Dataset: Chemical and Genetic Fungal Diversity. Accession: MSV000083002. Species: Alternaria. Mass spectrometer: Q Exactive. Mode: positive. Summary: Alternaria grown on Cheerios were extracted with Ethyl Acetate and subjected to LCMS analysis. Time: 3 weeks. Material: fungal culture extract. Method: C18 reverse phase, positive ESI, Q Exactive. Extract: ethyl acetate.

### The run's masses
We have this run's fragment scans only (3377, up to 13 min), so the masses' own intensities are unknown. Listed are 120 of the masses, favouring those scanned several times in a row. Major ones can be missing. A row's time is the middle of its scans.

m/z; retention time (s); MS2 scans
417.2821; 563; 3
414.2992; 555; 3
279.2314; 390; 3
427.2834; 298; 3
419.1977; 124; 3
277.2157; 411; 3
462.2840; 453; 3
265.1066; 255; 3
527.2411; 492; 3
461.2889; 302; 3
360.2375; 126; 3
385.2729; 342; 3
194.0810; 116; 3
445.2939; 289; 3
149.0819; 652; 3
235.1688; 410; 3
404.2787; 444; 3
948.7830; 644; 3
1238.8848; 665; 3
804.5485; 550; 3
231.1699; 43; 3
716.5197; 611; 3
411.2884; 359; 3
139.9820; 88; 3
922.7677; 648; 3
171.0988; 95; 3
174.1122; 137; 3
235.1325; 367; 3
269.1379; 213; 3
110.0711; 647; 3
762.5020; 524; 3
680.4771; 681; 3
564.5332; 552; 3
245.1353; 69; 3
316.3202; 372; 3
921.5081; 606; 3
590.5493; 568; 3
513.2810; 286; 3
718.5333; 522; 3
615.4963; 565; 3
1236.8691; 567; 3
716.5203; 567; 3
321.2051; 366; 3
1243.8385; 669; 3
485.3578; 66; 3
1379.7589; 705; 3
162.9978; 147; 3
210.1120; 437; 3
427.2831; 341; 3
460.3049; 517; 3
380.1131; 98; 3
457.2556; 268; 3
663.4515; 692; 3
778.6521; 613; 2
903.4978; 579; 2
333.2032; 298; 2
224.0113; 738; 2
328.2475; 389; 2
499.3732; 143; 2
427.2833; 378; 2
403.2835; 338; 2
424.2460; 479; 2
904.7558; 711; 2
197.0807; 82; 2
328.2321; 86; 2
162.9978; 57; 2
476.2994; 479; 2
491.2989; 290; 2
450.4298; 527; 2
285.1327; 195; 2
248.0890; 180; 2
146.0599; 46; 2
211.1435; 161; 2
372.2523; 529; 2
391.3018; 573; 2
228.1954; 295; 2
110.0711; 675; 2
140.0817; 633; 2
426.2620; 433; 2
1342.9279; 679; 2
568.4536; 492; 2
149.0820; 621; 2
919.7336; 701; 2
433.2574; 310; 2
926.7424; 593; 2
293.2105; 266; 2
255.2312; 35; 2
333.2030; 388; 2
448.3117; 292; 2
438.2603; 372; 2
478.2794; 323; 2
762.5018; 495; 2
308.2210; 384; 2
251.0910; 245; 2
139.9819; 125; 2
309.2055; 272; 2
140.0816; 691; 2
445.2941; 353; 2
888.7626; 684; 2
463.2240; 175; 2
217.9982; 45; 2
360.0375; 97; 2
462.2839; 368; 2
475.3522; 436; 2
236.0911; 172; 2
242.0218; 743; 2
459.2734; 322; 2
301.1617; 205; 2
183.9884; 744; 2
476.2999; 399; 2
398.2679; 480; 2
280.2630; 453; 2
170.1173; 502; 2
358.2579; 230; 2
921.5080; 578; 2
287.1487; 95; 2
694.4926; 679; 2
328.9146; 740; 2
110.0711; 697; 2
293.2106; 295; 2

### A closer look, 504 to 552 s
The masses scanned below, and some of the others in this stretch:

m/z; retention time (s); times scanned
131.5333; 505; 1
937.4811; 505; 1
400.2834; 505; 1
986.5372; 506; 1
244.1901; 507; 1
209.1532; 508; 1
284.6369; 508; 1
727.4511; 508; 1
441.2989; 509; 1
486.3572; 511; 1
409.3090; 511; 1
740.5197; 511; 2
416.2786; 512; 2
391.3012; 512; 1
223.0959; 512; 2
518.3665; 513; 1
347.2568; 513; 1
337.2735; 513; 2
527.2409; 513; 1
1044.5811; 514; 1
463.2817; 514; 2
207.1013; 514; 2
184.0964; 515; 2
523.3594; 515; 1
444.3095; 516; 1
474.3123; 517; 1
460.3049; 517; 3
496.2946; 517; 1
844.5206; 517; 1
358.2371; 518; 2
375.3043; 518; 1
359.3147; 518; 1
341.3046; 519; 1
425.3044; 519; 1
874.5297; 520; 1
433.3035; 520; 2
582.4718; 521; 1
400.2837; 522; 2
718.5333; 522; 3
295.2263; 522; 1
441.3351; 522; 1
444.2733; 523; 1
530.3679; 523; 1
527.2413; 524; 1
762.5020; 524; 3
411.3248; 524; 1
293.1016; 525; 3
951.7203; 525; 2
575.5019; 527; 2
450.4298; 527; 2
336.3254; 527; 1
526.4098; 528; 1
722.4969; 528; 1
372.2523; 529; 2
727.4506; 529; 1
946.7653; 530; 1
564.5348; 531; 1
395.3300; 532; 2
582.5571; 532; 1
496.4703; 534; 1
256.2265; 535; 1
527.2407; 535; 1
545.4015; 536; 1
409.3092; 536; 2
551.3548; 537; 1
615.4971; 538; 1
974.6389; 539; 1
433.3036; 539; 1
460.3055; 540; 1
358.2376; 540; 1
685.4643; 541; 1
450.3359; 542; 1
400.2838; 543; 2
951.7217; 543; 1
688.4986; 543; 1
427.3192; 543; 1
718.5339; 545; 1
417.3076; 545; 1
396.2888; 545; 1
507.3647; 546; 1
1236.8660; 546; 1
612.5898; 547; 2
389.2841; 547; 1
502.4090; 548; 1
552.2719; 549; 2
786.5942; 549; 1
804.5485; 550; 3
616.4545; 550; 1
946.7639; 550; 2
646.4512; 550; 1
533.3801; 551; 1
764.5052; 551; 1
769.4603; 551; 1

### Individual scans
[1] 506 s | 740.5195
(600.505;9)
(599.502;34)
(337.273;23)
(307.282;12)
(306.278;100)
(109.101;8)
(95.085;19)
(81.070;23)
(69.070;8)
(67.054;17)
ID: PE 36:4, C41H74NO8P, [M+H]+; phosphatidylethanolamine by its class-specific fragments.
Annotated peaks: 599.502: C39H67O4+ (loss of C2H8NO4P); 337.273: C21H37O3+; 306.278: C20H36NO+; 109.101: C8H13+; 95.085: C7H11+; 81.070: C6H9+; 69.070: C5H9+; 67.054: C5H7+

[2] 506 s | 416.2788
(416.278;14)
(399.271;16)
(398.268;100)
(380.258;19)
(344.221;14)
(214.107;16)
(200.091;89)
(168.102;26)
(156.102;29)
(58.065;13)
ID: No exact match. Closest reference: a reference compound, CCC(C)c1c(O)c(C(=O)C2C3C(C)CC(C)CC3C=CC2C2(C)OC2C)c(O)n1C ([M+H]+ 430.2952), shifted by -14.0157 (-CH2). (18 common, 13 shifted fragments) Formula C25H37NO4, [M+H]+. Most simply one CH2 fewer (demethylated form or lower homolog), position undetermined. Treat the relationship as a lead only.
Annotated peaks: 416.278: precursor; 398.268: C25H36NO3+ (loss of H2O); 380.258: C25H34NO2+ (loss of 2 H2O); 344.221: C21H30NO3+ (loss of C4H8O); 214.107: C10H16NO4+; 200.091: C9H14NO4+; 168.102: C9H14NO2+; 156.102: C8H14NO2+

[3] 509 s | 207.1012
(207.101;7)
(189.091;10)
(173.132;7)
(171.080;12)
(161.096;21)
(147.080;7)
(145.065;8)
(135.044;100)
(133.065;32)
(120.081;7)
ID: The ion is C12H15O3+.
Annotated peaks: 207.101: precursor; 189.091: C12H13O2+ (loss of H2O); 171.080: C12H11O+ (loss of 2 H2O); 161.096: C11H13O+ (loss of CH2O2); 147.080: C10H11O+ (loss of C2H4O2); 145.065: C10H9O+ (loss of C2H6O2); 135.044: C8H7O2+ (loss of C4H8O); 133.065: C9H9O+ (loss of C3H6O2)

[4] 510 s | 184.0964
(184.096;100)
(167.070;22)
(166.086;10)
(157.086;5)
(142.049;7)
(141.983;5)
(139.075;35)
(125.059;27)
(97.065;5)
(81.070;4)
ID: The ion is C9H14NO3+.
Annotated peaks: 184.096: precursor; 167.070: C9H11O3+ (loss of NH3); 166.086: C9H12NO2+ (loss of H2O); 157.086: C8H13O3+ (loss of HCN); 142.049: C6H8NO3+ (loss of C3H6); 139.075: C8H11O2+ (loss of CH3NO); 125.059: C7H9O2+ (loss of C2H5NO); 97.065: C6H9O+ (loss of C3H5NO2); 81.070: C6H9+ (loss of C3H5NO3)

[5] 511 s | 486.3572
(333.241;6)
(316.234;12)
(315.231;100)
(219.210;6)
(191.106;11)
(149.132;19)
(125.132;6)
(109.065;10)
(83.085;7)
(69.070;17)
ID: Best ion formula, uncertain: C30H48NO4+. This ion alone may not settle the call.
Annotated peaks: 333.241: C21H33O3+ (loss of C9H15NO); 315.231: C21H31O2+ (loss of C9H17NO2); 219.210: C16H27+; 191.106: C12H15O2+; 149.132: C11H17+; 125.132: C9H17+; 109.065: C7H9O+; 83.085: C6H11+; 69.070: C5H9+

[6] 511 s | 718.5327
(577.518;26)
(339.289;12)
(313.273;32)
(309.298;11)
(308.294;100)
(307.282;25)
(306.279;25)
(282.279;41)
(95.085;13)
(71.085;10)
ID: Likely formula C39H76NO8P ([M+H]+, ion C39H77NO8P+). Class: Glycerophospholipids.
Annotated peaks: 577.518: C37H69O4+ (loss of C2H8NO4P); 339.289: C21H39O3+; 313.273: C19H37O3+; 308.294: C20H38NO+; 306.279: C20H36NO+; 282.279: C18H36NO+; 95.085: C7H11+; 71.085: C5H11+

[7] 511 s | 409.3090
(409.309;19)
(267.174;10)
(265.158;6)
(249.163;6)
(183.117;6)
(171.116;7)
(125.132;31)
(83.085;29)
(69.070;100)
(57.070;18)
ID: The ion is C28H41O2+.
Chance of each structure for C28H40O2 [M+H]+: Tricholimbrin C, Cc1c2c(cc3c1CCC1(C)C3C(=O)CC1C(C)C=CC(C)C(C)C)CCC(O)C2 (8%); Citreoanthrasteroide A, Cc1c2c(cc3c1C(=O)CC1(C)C3CCC1C(C)C=CC(C)C(C)C)CCC(O)C2 (3%); none of these (89%)
Annotated peaks: 409.309: precursor; 267.174: C19H23O+ (loss of C9H18O); 265.158: C19H21O+ (loss of C9H20O); 249.163: C19H21+ (loss of C9H20O2); 183.117: C14H15+; 171.116: C13H15+; 125.132: C9H17+; 83.085: C6H11+; 69.070: C5H9+; 57.070: C4H9+

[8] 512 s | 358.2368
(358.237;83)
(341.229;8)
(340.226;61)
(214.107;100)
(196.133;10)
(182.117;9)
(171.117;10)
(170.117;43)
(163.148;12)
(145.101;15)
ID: Losses from the precursor: H2O to 340.226. Small ions: 171.117 C13H15+, 170.117 C9H16NO2+, 163.148 C12H19+, 145.101 C11H13+.

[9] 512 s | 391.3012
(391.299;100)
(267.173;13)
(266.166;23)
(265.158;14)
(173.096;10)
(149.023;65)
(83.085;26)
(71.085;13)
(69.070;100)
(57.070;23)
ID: Small ions: 83.085 C6H11+, 71.085 C5H11+, 69.070 C5H9+, 57.070 C4H9+.

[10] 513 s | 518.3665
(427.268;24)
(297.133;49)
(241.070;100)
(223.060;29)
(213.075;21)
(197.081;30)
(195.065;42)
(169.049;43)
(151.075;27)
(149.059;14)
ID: Likely formula C27H48O8 ([M+NH4]+, ion C27H52NO8+).
Annotated peaks: 241.070: C11H13O6+; 223.060: C11H11O5+; 213.075: C10H13O5+; 197.081: C10H13O4+; 195.065: C10H11O4+; 169.049: C8H9O4+; 151.075: C9H11O2+; 149.059: C9H9O2+

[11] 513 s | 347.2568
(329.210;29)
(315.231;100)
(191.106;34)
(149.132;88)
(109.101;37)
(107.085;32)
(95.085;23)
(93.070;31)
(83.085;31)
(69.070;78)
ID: Likely formula C22H34O3 ([M+H]+, ion C22H35O3+).
Chance of each structure for C22H34O3 [M+H]+: Volemolide, COC12CCC3(C)C(CCC3C(C)C=CC(C)C(C)C)C1=CC(=O)O2 (43%); COC(=O)C1=CC(=O)CCC2(C)C1CCC2C(C)C=CC(C)C(C)C (6%); Demethylincisterol A5, CC(=CC(C)C1CCC2C3=CC(=O)OC3(O)CCC21C)C(C)C(C)C (4%); none of these (47%)
Annotated peaks: 315.231: C21H31O2+ (loss of CH4O); 191.106: C12H15O2+ (loss of C10H20O); 149.132: C11H17+ (loss of C11H18O3); 109.101: C8H13+; 107.085: C8H11+; 95.085: C7H11+; 93.070: C7H9+; 83.085: C6H11+; 69.070: C5H9+

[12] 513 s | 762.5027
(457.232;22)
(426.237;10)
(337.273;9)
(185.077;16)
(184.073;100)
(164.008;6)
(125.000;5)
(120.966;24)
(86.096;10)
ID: The ion is C41H74NNaO8P+. Class: Glycerophospholipids. This scan alone may not settle the call.
Annotated peaks: 457.232: C21H39NaO7P+; 426.237: C20H38NNaO5P+; 337.273: C21H37O3+; 164.008: C2H8NNaO4P+; 86.096: C5H12N+

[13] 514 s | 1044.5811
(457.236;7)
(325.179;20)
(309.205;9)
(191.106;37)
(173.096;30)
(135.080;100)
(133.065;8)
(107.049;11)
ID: Likely formula C63H78O12 ([M+NH4]+, ion C63H82NO12+).
Annotated peaks: 457.236: C30H33O4+; 325.179: C21H25O3+; 309.205: C18H29O4+; 191.106: C12H15O2+; 173.096: C12H13O+; 135.080: C9H11O+; 133.065: C9H9O+; 107.049: C7H7O+

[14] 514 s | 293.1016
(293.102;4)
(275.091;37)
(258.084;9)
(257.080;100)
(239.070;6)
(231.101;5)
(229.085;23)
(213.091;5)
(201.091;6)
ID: Altenuene, C15H16O6, [M+H]+, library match (level 2). SMILES COc1cc(O)c2c(c1)C1=CC(O)C(O)CC1(C)OC2=O. (Organoheterocyclic compounds / Benzopyrans).
Annotated peaks: 293.102: precursor; 275.091: C15H15O5+ (loss of H2O); 257.080: C15H13O4+ (loss of 2 H2O); 239.070: C15H11O3+ (loss of 3 H2O); 231.101: C14H15O3+ (loss of CH2O3); 229.085: C14H13O3+ (loss of CH2O2 + H2O); 213.091: C14H13O2+ (loss of CH4O4)

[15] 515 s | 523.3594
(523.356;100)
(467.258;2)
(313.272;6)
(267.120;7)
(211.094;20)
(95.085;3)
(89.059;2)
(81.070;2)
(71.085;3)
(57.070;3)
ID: Candidate ion formulas, none certain: C28H52NaO7+, score 0.11. Small ions: 95.085 C7H11+, 89.059 C4H9O2+, 81.070 C6H9+, 71.085 C5H11+, 57.070 C4H9+.

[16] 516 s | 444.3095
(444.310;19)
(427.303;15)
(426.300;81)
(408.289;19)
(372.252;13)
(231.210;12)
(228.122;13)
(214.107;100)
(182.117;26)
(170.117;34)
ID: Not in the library, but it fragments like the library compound (CCC(C)c1c(O)c(C(=O)C2C3C(C)CC(C)CC3C=CC2C2(C)OC2C)c(O)n1C) offset by +14.0157 = +CH2. 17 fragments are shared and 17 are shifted. So [M+H]+ of C27H41NO4. Suggests one more CH2 (methylated form or homolog). The link is tentative.
Annotated peaks: 444.310: precursor; 426.300: C27H40NO3+ (loss of H2O); 408.289: C27H38NO2+ (loss of 2 H2O); 372.252: C23H34NO3+ (loss of C4H8O); 231.210: C17H27+; 228.122: C11H18NO4+; 214.107: C10H16NO4+; 182.117: C10H16NO2+; 170.117: C9H16NO2+

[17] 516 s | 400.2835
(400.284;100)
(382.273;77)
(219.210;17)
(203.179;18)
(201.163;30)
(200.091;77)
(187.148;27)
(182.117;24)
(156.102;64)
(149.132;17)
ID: Likely formula C25H37NO3 ([M+H]+, ion C25H38NO3+).
Chance of each structure for C25H37NO3 [M+H]+: CC=C(C)C1C(C)=CC2CCCC(C)C2C1C(=O)C1=C(O)C(C(C)C)N(C)C1=O (42%); CC=C(C)C1C(C)=CC2CCCC(C)C2C1C(O)=C1C(=O)NC(C(C)CC)C1=O (in silico) (4%); none of these (54%)
Annotated peaks: 400.284: precursor; 382.273: C25H36NO2+ (loss of H2O); 219.210: C16H27+ (loss of C9H11NO3); 203.179: C15H23+ (loss of C10H15NO3); 201.163: C15H21+ (loss of C10H17NO3); 187.148: C14H19+; 182.117: C10H16NO2+; 156.102: C8H14NO2+; 149.132: C11H17+

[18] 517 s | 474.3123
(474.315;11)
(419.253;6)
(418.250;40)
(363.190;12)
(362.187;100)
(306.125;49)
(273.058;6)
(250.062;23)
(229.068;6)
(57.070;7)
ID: Best ion formula, uncertain: C28H45NO3P+. Class: Benzene and substituted derivatives.
Chance of each structure for C28H44NO3P [M+H]+: CC(C)(C)c1ccc(OP(N)(=O)Oc2ccc(C(C)(C)C)cc2C(C)(C)C)c(C(C)(C)C)c1 (in silico) (18%); none of these (82%)
Annotated peaks: 474.315: precursor; 418.250: C24H37NO3P+ (loss of C4H8); 362.187: C20H29NO3P+ (loss of C8H16); 306.125: C16H21NO3P+ (loss of C12H24); 250.062: C12H13NO3P+; 57.070: C4H9+

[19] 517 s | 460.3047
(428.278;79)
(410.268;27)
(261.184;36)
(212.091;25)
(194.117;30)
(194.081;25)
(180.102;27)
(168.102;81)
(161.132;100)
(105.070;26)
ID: The ion is C27H42NO5+.
Annotated peaks: 428.278: C26H38NO4+ (loss of CH4O); 410.268: C26H36NO3+; 261.184: C17H25O2+ (loss of C10H17NO3); 212.091: C10H14NO4+; 194.117: C11H16NO2+; 194.081: C10H12NO3+; 180.102: C10H14NO2+; 168.102: C9H14NO2+; 161.132: C12H17+; 105.070: C8H9+

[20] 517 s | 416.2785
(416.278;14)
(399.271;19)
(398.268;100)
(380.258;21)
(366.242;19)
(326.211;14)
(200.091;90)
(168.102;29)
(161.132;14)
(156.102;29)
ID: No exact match. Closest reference: a known compound, CCC(C)c1c(O)c(C(=O)C2C3C(C)CC(C)CC3C=CC2C2(C)OC2C)c(O)n1C ([M+H]+ 430.2952), shifted by -14.0157 (-CH2). (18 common, 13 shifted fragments) So [M+H]+ of C25H37NO4. Most simply one CH2 fewer (demethylated form or lower homolog), position undetermined. The scaffold is a hypothesis.
Annotated peaks: 416.278: precursor; 398.268: C25H36NO3+ (loss of H2O); 380.258: C25H34NO2+ (loss of 2 H2O); 326.211: C21H28NO2+ (loss of C4H10O2); 200.091: C9H14NO4+; 168.102: C9H14NO2+; 161.132: C12H17+; 156.102: C8H14NO2+

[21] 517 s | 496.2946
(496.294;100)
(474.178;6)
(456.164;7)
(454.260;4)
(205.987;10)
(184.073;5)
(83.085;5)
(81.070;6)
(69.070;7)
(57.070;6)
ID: Best ion formula, uncertain: C28H44NNaO3P+. Class: Benzene and substituted derivatives. This ion alone may not settle the call.
Annotated peaks: 496.294: precursor; 454.260: C26H40NaO3P+•; 83.085: C6H11+; 81.070: C6H9+; 69.070: C5H9+; 57.070: C4H9+

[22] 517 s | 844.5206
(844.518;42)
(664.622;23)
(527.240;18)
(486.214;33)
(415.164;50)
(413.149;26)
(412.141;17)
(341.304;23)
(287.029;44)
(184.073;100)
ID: Unassigned.

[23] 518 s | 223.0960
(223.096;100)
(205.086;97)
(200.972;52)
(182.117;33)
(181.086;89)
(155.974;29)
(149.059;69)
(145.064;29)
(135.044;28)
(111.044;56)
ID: Likely formula C12H14O4 ([M+H]+, ion C12H15O4+).
Annotated peaks: 223.096: precursor; 205.086: C12H13O3+ (loss of H2O); 181.086: C10H13O3+ (loss of C2H2O); 149.059: C9H9O2+ (loss of C3H6O2); 145.064: C10H9O+ (loss of C2H6O3); 135.044: C8H7O2+ (loss of C4H8O2); 111.044: C6H7O2+ (loss of C6H8O2)

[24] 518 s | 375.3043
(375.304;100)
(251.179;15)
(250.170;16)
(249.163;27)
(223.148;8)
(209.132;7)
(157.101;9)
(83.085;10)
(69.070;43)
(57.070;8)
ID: The ion is C28H39+.
Annotated peaks: 375.304: precursor; 251.179: C19H23+ (loss of C9H16); 250.170: C19H22+•; 249.163: C19H21+ (loss of C9H18); 223.148: C17H19+ (loss of C11H20); 209.132: C16H17+ (loss of C12H22); 157.101: C12H13+; 83.085: C6H11+; 69.070: C5H9+; 57.070: C4H9+

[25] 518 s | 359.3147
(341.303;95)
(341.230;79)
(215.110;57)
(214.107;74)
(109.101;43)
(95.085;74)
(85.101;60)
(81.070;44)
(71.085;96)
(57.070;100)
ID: Probably MG 18:0, C21H42O4, as [M+H]+.
Annotated peaks: 341.303: C21H41O3+ (loss of H2O); 109.101: C8H13+; 95.085: C7H11+; 85.101: C6H13+; 81.070: C6H9+; 71.085: C5H11+; 57.070: C4H9+

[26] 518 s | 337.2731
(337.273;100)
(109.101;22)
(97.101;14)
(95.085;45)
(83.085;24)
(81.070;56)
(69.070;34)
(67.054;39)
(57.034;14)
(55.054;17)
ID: The ion is C21H37O3+.
Annotated peaks: 337.273: precursor; 109.101: C8H13+; 97.101: C7H13+; 95.085: C7H11+; 83.085: C6H11+; 81.070: C6H9+; 69.070: C5H9+; 67.054: C5H7+; 57.034: C3H5O+; 55.054: C4H7+

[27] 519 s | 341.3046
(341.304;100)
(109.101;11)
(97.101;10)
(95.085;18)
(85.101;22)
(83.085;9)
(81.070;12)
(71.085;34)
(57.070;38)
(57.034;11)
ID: Elutes with scan 25, and together they fit one molecule, C21H42O4, as [M+H]+ there and [M+H-H2O]+ here. So this ion is probably C21H41O3+.
Annotated peaks: 341.304: precursor; 109.101: C8H13+; 97.101: C7H13+; 95.085: C7H11+; 85.101: C6H13+; 83.085: C6H11+; 81.070: C6H9+; 71.085: C5H11+; 57.070: C4H9+; 57.034: C3H5O+

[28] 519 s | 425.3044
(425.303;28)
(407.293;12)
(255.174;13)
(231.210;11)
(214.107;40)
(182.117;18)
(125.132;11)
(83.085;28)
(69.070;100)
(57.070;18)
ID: The ion is C28H41O3+.
Annotated peaks: 425.303: precursor; 407.293: C28H39O2+ (loss of H2O); 255.174: C18H23O+ (loss of C10H18O2); 231.210: C17H27+ (loss of C11H14O3); 125.132: C9H17+; 83.085: C6H11+; 69.070: C5H9+; 57.070: C4H9+

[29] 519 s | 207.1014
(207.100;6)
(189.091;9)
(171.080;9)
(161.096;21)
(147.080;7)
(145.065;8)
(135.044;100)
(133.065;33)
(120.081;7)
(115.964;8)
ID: The ion is C12H15O3+.
Annotated peaks: 207.100: precursor; 189.091: C12H13O2+ (loss of H2O); 171.080: C12H11O+ (loss of 2 H2O); 161.096: C11H13O+ (loss of CH2O2); 147.080: C10H11O+ (loss of C2H4O2); 145.065: C10H9O+ (loss of C2H6O2); 135.044: C8H7O2+ (loss of C4H8O); 133.065: C9H9O+ (loss of C3H6O2)

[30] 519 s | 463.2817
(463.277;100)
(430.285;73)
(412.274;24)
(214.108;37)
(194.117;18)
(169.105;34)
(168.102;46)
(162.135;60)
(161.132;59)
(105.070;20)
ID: Small ions: 161.132 C12H17+, 105.070 C8H9+.

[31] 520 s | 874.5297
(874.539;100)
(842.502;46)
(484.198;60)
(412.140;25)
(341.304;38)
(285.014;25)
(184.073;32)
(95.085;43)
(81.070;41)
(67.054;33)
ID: Losses from the precursor: CH4O to 842.502. Small ions: 95.085 C7H11+, 81.070 C6H9+, 67.054 C5H7+.

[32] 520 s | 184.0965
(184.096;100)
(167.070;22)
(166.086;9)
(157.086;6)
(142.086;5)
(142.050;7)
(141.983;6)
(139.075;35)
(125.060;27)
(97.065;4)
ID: The ion is C9H14NO3+.
Annotated peaks: 184.096: precursor; 167.070: C9H11O3+ (loss of NH3); 166.086: C9H12NO2+ (loss of H2O); 157.086: C8H13O3+ (loss of HCN); 142.086: C7H12NO2+ (loss of C2H2O); 142.050: C6H8NO3+ (loss of C3H6); 139.075: C8H11O2+ (loss of CH3NO); 125.060: C7H9O2+ (loss of C2H5NO); 97.065: C6H9O+ (loss of C3H5NO2)

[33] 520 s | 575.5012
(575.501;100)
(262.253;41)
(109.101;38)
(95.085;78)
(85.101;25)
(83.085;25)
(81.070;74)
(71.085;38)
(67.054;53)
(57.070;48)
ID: Likely formula C37H68O5 ([M+H-H2O]+, ion C37H67O4+). Class: Glycerolipids.
Annotated peaks: 575.501: precursor; 109.101: C8H13+; 95.085: C7H11+; 85.101: C6H13+; 83.085: C6H11+; 81.070: C6H9+; 71.085: C5H11+; 67.054: C5H7+; 57.070: C4H9+

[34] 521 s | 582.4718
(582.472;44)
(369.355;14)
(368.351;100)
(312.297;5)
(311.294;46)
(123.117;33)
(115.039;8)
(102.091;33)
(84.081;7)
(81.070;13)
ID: The ion is C34H64NO6+.
Annotated peaks: 582.472: precursor; 368.351: C23H46NO2+; 311.294: C20H39O2+; 123.117: C9H15+; 115.039: C5H7O3+; 102.091: C5H12NO+; 84.081: C5H10N+; 81.070: C6H9+

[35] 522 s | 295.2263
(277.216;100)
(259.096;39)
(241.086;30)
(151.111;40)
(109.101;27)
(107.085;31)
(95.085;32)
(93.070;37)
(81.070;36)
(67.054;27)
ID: Likely formula C18H30O3 ([M+H]+, ion C18H31O3+). Class: Fatty Acyls.
Annotated peaks: 277.216: C18H29O2+ (loss of H2O); 151.111: C10H15O+ (loss of C8H16O2); 109.101: C8H13+ (loss of C10H18O3); 107.085: C8H11+ (loss of C10H20O3); 95.085: C7H11+; 93.070: C7H9+; 81.070: C6H9+; 67.054: C5H7+

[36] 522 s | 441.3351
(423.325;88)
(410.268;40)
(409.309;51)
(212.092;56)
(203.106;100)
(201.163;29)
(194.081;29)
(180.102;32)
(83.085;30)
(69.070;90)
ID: Likely formula C29H44O3 ([M+H]+, ion C29H45O3+).
Annotated peaks: 423.325: C29H43O2+ (loss of H2O); 409.309: C28H41O2+ (loss of CH4O); 203.106: C13H15O2+; 201.163: C15H21+; 83.085: C6H11+; 69.070: C5H9+

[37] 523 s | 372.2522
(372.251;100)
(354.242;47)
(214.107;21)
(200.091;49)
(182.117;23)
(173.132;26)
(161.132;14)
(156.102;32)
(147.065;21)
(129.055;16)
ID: Likely formula C23H33NO3 ([M+H]+, ion C23H34NO3+). This scan alone may not settle the call.
Annotated peaks: 372.251: precursor; 354.242: C23H32NO2+ (loss of H2O); 182.117: C10H16NO2+ (loss of C13H18O); 173.132: C13H17+ (loss of C10H17NO3); 161.132: C12H17+; 156.102: C8H14NO2+; 129.055: C6H9O3+

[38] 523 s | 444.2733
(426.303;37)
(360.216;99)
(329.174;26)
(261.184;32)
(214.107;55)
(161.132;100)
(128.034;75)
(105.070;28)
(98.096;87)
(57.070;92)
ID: The ion is C26H38NO5+.
Annotated peaks: 360.216: C21H30NO4+ (loss of C5H8O); 329.174: C20H25O4+ (loss of C6H13NO); 261.184: C17H25O2+ (loss of C9H13NO3); 214.107: C10H16NO4+; 161.132: C12H17+; 128.034: C5H6NO3+; 105.070: C8H9+; 98.096: C6H12N+; 57.070: C4H9+

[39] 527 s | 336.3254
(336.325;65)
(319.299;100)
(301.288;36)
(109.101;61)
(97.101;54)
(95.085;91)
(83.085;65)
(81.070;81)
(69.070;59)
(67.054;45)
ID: Likely formula C22H41NO ([M+H]+, ion C22H42NO+).
Annotated peaks: 336.325: precursor; 319.299: C22H39O+ (loss of NH3); 301.288: C22H37+ (loss of H2O + NH3); 109.101: C8H13+; 97.101: C7H13+; 95.085: C7H11+; 83.085: C6H11+; 81.070: C6H9+; 69.070: C5H9+; 67.054: C5H7+

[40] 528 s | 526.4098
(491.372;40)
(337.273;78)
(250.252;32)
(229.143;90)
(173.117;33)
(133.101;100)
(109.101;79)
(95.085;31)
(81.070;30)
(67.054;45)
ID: The ion is C30H56NO6+.
Annotated peaks: 491.372: C30H51O5+ (loss of H2O + NH3); 337.273: C21H37O3+ (loss of C9H19NO3); 250.252: C17H32N+; 229.143: C12H21O4+; 173.117: C9H17O3+; 133.101: C10H13+; 109.101: C8H13+; 95.085: C7H11+; 81.070: C6H9+; 67.054: C5H7+

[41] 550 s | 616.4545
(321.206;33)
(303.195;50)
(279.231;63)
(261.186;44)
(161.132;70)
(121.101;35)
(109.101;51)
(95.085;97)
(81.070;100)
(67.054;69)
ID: Likely formula C37H58O6 ([M+NH4]+, ion C37H62NO6+).
Annotated peaks: 321.206: C19H29O4+; 303.195: C19H27O3+; 279.231: C18H31O2+; 161.132: C12H17+; 109.101: C8H13+; 95.085: C7H11+; 81.070: C6H9+; 67.054: C5H7+

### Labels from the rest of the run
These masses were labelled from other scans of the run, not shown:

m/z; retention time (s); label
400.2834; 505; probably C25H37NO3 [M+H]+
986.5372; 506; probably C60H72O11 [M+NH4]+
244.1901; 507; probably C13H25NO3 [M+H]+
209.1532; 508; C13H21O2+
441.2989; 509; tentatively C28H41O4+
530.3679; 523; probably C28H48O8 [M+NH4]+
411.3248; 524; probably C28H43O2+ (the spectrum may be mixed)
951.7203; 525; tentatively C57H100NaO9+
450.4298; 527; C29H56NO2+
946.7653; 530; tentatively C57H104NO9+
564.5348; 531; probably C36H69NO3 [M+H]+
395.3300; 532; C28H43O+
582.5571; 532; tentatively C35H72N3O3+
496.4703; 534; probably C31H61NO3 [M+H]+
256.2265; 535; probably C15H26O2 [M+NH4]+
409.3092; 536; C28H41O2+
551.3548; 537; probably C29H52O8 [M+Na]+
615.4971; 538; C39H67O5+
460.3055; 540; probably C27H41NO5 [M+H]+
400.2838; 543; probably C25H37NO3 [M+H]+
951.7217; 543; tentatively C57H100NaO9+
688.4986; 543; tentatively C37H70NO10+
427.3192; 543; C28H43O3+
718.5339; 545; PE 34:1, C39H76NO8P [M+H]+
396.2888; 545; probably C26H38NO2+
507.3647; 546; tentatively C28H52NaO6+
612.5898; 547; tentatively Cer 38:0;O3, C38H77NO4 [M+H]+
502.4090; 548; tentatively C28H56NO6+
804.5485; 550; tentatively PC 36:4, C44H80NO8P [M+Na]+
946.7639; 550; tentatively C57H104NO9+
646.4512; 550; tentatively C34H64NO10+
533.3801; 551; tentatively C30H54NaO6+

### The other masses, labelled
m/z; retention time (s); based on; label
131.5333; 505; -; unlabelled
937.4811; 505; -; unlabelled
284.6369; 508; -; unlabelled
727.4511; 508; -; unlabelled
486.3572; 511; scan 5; tentatively C30H48NO4+
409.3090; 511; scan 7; C28H41O2+
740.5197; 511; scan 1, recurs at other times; PE 36:4, C41H74NO8P [M+H]+ (perhaps background, or a peak's tail)
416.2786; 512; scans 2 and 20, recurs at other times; probably C25H37NO4 [M+H]+ (perhaps background, or a peak's tail)
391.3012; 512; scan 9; unlabelled
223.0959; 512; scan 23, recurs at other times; probably C12H14O4 [M+H]+ (perhaps background, or a peak's tail)
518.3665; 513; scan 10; probably C27H48O8 [M+NH4]+
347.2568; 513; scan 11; probably C22H34O3 [M+H]+
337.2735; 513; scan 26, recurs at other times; C21H37O3+ (perhaps background, or a peak's tail)
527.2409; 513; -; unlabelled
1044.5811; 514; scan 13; probably C63H78O12 [M+NH4]+
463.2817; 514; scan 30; unlabelled
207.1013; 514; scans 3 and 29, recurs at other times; C12H15O3+ (perhaps background, or a peak's tail)
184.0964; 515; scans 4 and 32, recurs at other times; C9H14NO3+ (perhaps background, or a peak's tail)
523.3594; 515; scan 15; unlabelled
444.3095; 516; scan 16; probably C27H41NO4 [M+H]+
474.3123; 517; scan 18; tentatively C28H45NO3P+
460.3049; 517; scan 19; C27H42NO5+
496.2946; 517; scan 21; tentatively C28H44NNaO3P+
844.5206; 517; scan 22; unlabelled
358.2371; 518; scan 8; unlabelled
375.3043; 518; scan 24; C28H39+
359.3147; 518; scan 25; likely MG 18:0, C21H42O4 [M+H]+
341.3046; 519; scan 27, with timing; probably [M+H-H2O]+ of the molecule that gives 359.3147 (likely MG 18:0)
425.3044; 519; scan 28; C28H41O3+
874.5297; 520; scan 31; unlabelled
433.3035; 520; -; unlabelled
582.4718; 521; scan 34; C34H64NO6+
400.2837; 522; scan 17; probably C25H37NO3 [M+H]+
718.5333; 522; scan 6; probably C39H76NO8P [M+H]+
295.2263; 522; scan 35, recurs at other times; probably C18H30O3 [M+H]+ (perhaps background, or a peak's tail)
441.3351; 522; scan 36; probably C29H44O3 [M+H]+
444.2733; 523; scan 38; C26H38NO5+
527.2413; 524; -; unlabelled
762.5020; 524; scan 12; probably C41H74NNaO8P+
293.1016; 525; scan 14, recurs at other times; putatively Altenuene, C15H16O6 [M+H]+ (perhaps background, or a peak's tail)
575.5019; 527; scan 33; probably C37H68O5 [M+H-H2O]+
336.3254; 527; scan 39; probably C22H41NO [M+H]+
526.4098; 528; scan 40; C30H56NO6+
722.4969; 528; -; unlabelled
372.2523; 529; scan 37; probably C23H33NO3 [M+H]+
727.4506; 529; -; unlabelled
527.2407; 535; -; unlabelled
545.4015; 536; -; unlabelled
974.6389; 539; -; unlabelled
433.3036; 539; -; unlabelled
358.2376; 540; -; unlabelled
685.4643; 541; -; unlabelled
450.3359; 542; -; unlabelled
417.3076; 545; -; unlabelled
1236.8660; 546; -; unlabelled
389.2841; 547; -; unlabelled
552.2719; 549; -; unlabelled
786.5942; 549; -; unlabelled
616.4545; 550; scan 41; probably C37H58O6 [M+NH4]+
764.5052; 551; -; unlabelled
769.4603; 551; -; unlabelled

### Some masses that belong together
- At 518 s, 2 masses probably come from one molecule, likely MG 18:0 (C21H42O4): 359.3147 [M+H]+ and 341.3046 [M+H-H2O]+.